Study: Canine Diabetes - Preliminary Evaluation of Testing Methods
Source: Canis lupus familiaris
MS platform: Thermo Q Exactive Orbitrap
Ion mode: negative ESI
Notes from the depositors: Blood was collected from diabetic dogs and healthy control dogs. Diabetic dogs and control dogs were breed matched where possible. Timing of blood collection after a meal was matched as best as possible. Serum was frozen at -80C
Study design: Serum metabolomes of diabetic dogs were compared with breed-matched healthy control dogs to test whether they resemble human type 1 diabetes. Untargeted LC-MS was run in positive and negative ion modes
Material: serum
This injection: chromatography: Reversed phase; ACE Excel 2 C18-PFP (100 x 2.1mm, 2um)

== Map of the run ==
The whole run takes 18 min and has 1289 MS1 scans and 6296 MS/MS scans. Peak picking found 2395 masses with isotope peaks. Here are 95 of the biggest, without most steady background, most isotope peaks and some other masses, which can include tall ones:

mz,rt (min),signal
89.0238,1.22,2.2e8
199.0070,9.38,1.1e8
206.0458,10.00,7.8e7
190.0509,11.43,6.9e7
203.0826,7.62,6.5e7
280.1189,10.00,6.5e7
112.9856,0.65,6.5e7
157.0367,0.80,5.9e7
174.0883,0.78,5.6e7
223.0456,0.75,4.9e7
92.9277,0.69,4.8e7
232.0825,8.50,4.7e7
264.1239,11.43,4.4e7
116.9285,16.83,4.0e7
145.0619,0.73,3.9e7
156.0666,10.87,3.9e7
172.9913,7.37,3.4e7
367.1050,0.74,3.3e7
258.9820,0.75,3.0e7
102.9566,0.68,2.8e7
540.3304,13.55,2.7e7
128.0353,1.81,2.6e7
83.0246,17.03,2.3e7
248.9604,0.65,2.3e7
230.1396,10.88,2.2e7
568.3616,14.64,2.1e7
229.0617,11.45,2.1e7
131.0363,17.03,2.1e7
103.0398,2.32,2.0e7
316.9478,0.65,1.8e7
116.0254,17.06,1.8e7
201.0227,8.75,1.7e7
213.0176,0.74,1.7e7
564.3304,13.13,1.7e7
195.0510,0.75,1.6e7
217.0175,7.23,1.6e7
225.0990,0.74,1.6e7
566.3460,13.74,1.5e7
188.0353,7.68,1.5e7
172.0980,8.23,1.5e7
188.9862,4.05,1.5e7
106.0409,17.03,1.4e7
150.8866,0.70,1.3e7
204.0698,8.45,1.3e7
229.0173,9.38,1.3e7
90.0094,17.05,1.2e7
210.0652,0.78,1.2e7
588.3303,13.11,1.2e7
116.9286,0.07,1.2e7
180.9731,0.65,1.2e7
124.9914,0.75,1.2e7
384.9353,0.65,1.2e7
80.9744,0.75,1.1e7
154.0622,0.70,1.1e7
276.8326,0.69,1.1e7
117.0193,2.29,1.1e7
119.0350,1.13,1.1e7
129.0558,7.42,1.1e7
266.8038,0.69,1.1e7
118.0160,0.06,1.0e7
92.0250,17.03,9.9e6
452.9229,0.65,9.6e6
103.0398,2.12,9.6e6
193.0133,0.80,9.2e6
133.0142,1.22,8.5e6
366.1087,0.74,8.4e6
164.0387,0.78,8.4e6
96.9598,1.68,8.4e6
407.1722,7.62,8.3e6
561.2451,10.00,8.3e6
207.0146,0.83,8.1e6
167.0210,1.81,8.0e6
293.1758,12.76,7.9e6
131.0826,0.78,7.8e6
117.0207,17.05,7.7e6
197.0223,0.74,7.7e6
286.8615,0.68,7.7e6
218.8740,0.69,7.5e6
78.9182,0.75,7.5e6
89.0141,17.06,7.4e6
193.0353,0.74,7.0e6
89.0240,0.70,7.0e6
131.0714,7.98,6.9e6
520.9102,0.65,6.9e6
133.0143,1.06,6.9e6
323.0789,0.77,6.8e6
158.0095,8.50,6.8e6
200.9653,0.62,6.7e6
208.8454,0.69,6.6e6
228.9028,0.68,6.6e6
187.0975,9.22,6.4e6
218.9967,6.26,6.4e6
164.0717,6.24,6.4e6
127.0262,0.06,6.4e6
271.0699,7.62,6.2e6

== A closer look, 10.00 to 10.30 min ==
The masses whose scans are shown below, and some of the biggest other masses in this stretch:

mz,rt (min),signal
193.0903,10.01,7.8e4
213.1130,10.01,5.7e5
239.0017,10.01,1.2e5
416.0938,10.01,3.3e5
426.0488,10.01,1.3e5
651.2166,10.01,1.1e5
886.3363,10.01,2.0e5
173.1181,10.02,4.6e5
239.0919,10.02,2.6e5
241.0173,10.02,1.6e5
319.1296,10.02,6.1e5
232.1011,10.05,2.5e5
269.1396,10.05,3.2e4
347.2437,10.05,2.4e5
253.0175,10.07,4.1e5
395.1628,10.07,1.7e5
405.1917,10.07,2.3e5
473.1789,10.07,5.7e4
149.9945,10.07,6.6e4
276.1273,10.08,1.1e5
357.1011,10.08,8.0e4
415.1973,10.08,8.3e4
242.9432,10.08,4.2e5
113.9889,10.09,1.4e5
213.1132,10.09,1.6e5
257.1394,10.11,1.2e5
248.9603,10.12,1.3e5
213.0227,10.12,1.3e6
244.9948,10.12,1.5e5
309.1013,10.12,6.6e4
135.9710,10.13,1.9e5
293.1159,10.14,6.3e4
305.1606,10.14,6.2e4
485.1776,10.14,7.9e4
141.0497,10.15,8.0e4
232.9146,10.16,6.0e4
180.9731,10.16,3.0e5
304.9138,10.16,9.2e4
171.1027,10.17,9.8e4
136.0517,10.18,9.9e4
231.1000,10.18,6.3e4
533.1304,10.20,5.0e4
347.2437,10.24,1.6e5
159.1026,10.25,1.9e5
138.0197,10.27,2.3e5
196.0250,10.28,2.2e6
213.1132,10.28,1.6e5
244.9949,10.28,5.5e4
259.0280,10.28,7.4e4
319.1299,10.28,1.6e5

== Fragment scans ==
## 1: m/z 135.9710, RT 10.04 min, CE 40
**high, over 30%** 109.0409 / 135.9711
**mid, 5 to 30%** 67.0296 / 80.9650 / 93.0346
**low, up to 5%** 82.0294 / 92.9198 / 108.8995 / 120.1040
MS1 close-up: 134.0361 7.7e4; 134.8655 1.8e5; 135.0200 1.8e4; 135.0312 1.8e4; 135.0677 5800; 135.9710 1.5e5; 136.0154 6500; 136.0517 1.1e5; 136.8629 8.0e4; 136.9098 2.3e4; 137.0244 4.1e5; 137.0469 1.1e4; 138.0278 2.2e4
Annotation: Ion formula probably C2H2NO4S-. A better scan would help confirm this.

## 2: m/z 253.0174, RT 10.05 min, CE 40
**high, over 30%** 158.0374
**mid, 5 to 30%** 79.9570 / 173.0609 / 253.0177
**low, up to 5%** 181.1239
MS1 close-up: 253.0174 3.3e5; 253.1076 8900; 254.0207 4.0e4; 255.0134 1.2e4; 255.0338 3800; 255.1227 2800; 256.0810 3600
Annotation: Likely formula C11H10O5S ([M-H]-, ion C11H9O5S-). Class: Naphthalenes.
Peaks:
- 158.0374 C10H6O2-•
- 173.0609 C11H9O2- (SO3 lost)
- 253.0177 precursor

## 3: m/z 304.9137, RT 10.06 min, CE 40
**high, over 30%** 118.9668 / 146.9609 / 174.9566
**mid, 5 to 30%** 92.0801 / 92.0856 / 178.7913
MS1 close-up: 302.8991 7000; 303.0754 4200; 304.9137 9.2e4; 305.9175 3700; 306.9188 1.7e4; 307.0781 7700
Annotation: Likely inorganic or metal-containing ion.

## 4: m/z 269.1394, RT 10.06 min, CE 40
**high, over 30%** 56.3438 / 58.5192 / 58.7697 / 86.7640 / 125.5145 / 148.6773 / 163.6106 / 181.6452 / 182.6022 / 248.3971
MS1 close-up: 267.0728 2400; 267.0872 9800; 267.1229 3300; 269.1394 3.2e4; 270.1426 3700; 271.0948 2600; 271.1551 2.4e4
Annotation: The ion is C14H21O5-. A better scan would help confirm this. Much of the strong signal is not assigned to this ion.

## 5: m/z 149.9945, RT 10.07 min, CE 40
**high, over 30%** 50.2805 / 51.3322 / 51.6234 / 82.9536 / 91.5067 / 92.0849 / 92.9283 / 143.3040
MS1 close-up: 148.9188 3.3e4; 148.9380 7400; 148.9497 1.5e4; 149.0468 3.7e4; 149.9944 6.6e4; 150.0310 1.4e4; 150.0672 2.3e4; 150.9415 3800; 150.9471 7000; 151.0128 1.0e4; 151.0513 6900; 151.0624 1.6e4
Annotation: Likely inorganic or metal-containing ion.

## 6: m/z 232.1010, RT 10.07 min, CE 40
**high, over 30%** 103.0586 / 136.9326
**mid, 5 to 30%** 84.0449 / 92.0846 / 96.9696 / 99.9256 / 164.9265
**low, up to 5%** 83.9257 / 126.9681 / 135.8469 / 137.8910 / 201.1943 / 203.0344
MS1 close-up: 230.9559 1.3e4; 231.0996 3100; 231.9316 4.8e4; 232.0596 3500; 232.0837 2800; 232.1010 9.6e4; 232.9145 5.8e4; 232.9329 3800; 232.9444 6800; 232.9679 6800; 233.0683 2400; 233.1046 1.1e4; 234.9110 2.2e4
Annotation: Likely formula C10H19NO3S ([M-H]-, ion C10H18NO3S-). Class: Carboxylic acids and derivatives.
Candidates for C10H19NO3S [M-H]-, with the chance of each:
- 2-acetamido-3-(3-methylbutylsulfanyl)propanoic acid, CC(=O)NC(CSCCC(C)C)C(=O)O: 5%
- 2-acetamido-3-(2-methylbutylsulfanyl)propanoic acid, CCC(C)CSCC(NC(C)=O)C(=O)O: 4%
- 2-acetamido-3-pentylsulfanylpropanoic acid, CCCCCSCC(NC(C)=O)C(=O)O: 3%
- other: 88%
Peaks:
- 84.0449 C4H6NO-
- 103.0586 C5H11S-

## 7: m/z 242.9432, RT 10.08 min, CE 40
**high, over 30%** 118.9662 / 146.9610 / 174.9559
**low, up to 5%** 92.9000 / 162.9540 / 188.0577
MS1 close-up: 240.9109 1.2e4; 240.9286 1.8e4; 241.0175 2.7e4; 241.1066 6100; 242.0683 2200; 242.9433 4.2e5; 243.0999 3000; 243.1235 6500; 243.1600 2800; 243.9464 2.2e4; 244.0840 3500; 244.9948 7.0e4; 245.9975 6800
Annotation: Likely inorganic or metal-containing ion.

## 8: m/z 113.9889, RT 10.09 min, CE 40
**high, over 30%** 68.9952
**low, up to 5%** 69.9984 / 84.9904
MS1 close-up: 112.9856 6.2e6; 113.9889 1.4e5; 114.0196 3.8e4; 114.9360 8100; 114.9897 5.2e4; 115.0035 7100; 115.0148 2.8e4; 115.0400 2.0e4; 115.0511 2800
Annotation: [M-H]- of C2HF3O2, probably Trifluoroacetic acid, O=C(O)C(F)(F)F. Class: Carboxylic acids and derivatives. What was isolated is the M+1 isotope of that ion.

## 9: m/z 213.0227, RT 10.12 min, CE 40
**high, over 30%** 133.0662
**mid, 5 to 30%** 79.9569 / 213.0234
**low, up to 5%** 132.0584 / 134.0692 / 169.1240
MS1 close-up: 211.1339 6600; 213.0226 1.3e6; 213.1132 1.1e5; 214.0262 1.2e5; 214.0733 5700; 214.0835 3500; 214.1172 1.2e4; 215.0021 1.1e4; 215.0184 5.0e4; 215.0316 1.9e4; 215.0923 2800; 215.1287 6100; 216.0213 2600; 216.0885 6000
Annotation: Likely formula C9H10O4S ([M-H]-, ion C9H9O4S-).
Candidates for C9H10O4S [M-H]-, with the chance of each:
- (4-prop-1-enylphenyl) hydrogen sulfate, CC=Cc1ccc(OS(=O)(=O)O)cc1 (in silico): 13%
- other: 87%
Peaks:
- 133.0662 C9H9O- (SO3 lost)
- 213.0234 precursor

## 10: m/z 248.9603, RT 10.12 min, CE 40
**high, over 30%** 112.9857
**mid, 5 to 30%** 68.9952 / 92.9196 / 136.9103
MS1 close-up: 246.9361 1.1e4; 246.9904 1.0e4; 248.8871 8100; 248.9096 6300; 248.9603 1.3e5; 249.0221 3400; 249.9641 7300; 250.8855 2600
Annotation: Likely inorganic or metal-containing ion.

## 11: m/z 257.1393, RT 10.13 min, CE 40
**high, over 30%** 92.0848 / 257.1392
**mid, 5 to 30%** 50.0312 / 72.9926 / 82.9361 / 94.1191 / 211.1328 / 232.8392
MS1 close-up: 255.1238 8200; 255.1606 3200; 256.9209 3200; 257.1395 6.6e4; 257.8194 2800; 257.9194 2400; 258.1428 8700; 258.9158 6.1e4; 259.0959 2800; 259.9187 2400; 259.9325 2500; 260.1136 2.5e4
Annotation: Ion formula probably C13H21O5-.

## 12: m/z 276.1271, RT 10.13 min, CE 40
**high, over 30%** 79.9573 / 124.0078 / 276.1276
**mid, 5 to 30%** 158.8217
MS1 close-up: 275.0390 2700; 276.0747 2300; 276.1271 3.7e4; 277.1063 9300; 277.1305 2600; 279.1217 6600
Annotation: Tentatively the lipid FA 10:1 amide of taurine (C12H23NO4S, [M-H]-).
Peaks:
- 124.0078 C2H6NO3S-
- 276.1276 precursor

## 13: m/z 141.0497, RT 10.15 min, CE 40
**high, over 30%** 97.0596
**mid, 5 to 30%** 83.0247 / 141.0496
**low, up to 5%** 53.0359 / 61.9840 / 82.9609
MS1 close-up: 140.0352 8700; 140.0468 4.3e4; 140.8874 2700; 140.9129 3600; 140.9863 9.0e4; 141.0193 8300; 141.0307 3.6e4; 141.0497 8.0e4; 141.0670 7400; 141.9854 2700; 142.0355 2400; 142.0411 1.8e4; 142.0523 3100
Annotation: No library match. No confident formula. Losses from the precursor: CO2 to 97.0596. The spectrum may be mixed.

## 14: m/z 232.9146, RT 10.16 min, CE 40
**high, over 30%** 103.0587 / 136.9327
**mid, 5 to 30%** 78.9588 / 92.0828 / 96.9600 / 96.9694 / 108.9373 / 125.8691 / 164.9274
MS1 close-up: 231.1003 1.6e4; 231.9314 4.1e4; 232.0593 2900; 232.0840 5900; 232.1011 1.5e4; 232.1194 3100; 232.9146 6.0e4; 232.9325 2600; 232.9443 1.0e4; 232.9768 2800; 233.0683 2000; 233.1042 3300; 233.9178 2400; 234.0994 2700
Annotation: Likely inorganic or metal-containing ion.

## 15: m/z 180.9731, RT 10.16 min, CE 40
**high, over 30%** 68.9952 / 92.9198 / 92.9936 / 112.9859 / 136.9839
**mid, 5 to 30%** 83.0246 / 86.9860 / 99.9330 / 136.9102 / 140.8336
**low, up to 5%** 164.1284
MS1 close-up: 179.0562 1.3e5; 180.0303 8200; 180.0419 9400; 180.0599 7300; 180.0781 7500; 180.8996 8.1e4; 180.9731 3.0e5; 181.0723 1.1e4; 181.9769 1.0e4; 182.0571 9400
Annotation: Likely inorganic or metal-containing ion.

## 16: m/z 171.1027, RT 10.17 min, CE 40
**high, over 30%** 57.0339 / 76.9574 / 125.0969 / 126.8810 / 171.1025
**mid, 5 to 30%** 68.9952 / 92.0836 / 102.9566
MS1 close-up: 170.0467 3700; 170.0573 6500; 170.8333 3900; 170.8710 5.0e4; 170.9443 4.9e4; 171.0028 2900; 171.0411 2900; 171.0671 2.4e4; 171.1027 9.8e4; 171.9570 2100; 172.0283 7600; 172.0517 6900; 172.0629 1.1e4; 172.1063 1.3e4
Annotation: The ion is C9H15O3-. A better scan would help confirm this. The spectrum may be mixed.

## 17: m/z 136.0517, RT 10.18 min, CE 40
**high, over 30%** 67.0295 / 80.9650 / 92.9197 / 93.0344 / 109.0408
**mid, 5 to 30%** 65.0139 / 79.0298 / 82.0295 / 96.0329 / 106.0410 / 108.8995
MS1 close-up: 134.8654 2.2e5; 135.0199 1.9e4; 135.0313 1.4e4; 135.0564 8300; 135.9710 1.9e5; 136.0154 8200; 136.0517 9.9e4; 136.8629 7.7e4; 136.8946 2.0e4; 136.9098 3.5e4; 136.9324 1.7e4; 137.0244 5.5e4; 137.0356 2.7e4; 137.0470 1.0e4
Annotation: Likely formula C6H7N3O ([M-H]-, ion C6H6N3O-). The spectrum may be mixed.
Peaks:
- 65.0139 C3HN2- (C3H5NO lost)
- 67.0295 C3H3N2- (C3H3NO lost)
- 79.0298 C4H3N2- (C2H3NO lost)
- 82.0295 C4H4NO- (C2H2N2 lost)
- 106.0410 C5H4N3- (CH2O lost)
- 109.0408 C5H5N2O- (HCN lost)

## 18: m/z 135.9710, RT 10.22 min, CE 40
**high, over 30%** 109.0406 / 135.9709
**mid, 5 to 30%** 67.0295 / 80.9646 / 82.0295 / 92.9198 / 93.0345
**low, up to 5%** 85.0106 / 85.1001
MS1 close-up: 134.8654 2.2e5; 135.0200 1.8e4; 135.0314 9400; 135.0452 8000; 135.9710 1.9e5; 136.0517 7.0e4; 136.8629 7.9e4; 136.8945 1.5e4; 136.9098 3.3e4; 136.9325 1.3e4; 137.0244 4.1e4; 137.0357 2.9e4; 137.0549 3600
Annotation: Likely formula C2H3NO4S ([M-H]-, ion C2H2NO4S-).

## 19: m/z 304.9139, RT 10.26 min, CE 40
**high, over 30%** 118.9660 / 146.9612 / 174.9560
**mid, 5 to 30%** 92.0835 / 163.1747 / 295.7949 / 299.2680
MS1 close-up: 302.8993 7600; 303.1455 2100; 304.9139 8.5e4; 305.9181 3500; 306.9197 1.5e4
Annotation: Likely inorganic or metal-containing ion.

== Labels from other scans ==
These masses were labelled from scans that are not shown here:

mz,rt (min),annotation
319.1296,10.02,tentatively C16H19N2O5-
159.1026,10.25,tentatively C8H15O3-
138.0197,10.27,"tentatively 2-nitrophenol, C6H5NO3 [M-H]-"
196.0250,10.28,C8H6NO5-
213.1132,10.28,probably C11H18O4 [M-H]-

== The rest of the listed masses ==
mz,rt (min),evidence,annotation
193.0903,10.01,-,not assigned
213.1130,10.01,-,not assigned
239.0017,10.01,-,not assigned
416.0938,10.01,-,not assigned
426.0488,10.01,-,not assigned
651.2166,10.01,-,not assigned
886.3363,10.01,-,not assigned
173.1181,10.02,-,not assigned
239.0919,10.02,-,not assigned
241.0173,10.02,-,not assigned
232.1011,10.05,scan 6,probably C10H19NO3S [M-H]-
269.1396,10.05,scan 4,probably C14H21O5- (the spectrum may be mixed)
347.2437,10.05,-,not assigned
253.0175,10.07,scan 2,probably C11H10O5S [M-H]-
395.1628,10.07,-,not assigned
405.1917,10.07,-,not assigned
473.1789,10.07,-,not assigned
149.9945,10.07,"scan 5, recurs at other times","probably an inorganic or metal-containing ion (perhaps background, or a peak's tail)"
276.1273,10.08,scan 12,"tentatively FA 10:1 amide of taurine, C12H23NO4S [M-H]-"
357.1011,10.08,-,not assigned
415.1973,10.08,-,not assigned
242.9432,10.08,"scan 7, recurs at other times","probably an inorganic or metal-containing ion (perhaps background, or a peak's tail)"
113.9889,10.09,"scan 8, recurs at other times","perhaps an isotope peak of C2F3O2- (perhaps background, or a peak's tail)"
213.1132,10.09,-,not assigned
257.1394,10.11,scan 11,tentatively C13H21O5-
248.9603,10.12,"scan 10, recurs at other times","probably an inorganic or metal-containing ion (perhaps background, or a peak's tail)"
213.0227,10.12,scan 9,probably C9H10O4S [M-H]-
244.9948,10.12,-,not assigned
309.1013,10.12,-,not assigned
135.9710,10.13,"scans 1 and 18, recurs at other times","probably C2H3NO4S [M-H]- (perhaps background, or a peak's tail)"
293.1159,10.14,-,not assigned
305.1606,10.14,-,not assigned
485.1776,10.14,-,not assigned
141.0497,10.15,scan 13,not assigned
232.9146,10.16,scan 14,probably an inorganic or metal-containing ion
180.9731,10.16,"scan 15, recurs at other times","probably an inorganic or metal-containing ion (perhaps background, or a peak's tail)"
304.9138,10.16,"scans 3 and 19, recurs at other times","probably an inorganic or metal-containing ion (perhaps background, or a peak's tail)"
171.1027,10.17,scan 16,probably C9H15O3- (the spectrum may be mixed)
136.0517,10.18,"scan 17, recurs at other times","probably C6H7N3O [M-H]- (the spectrum may be mixed) (perhaps background, or a peak's tail)"
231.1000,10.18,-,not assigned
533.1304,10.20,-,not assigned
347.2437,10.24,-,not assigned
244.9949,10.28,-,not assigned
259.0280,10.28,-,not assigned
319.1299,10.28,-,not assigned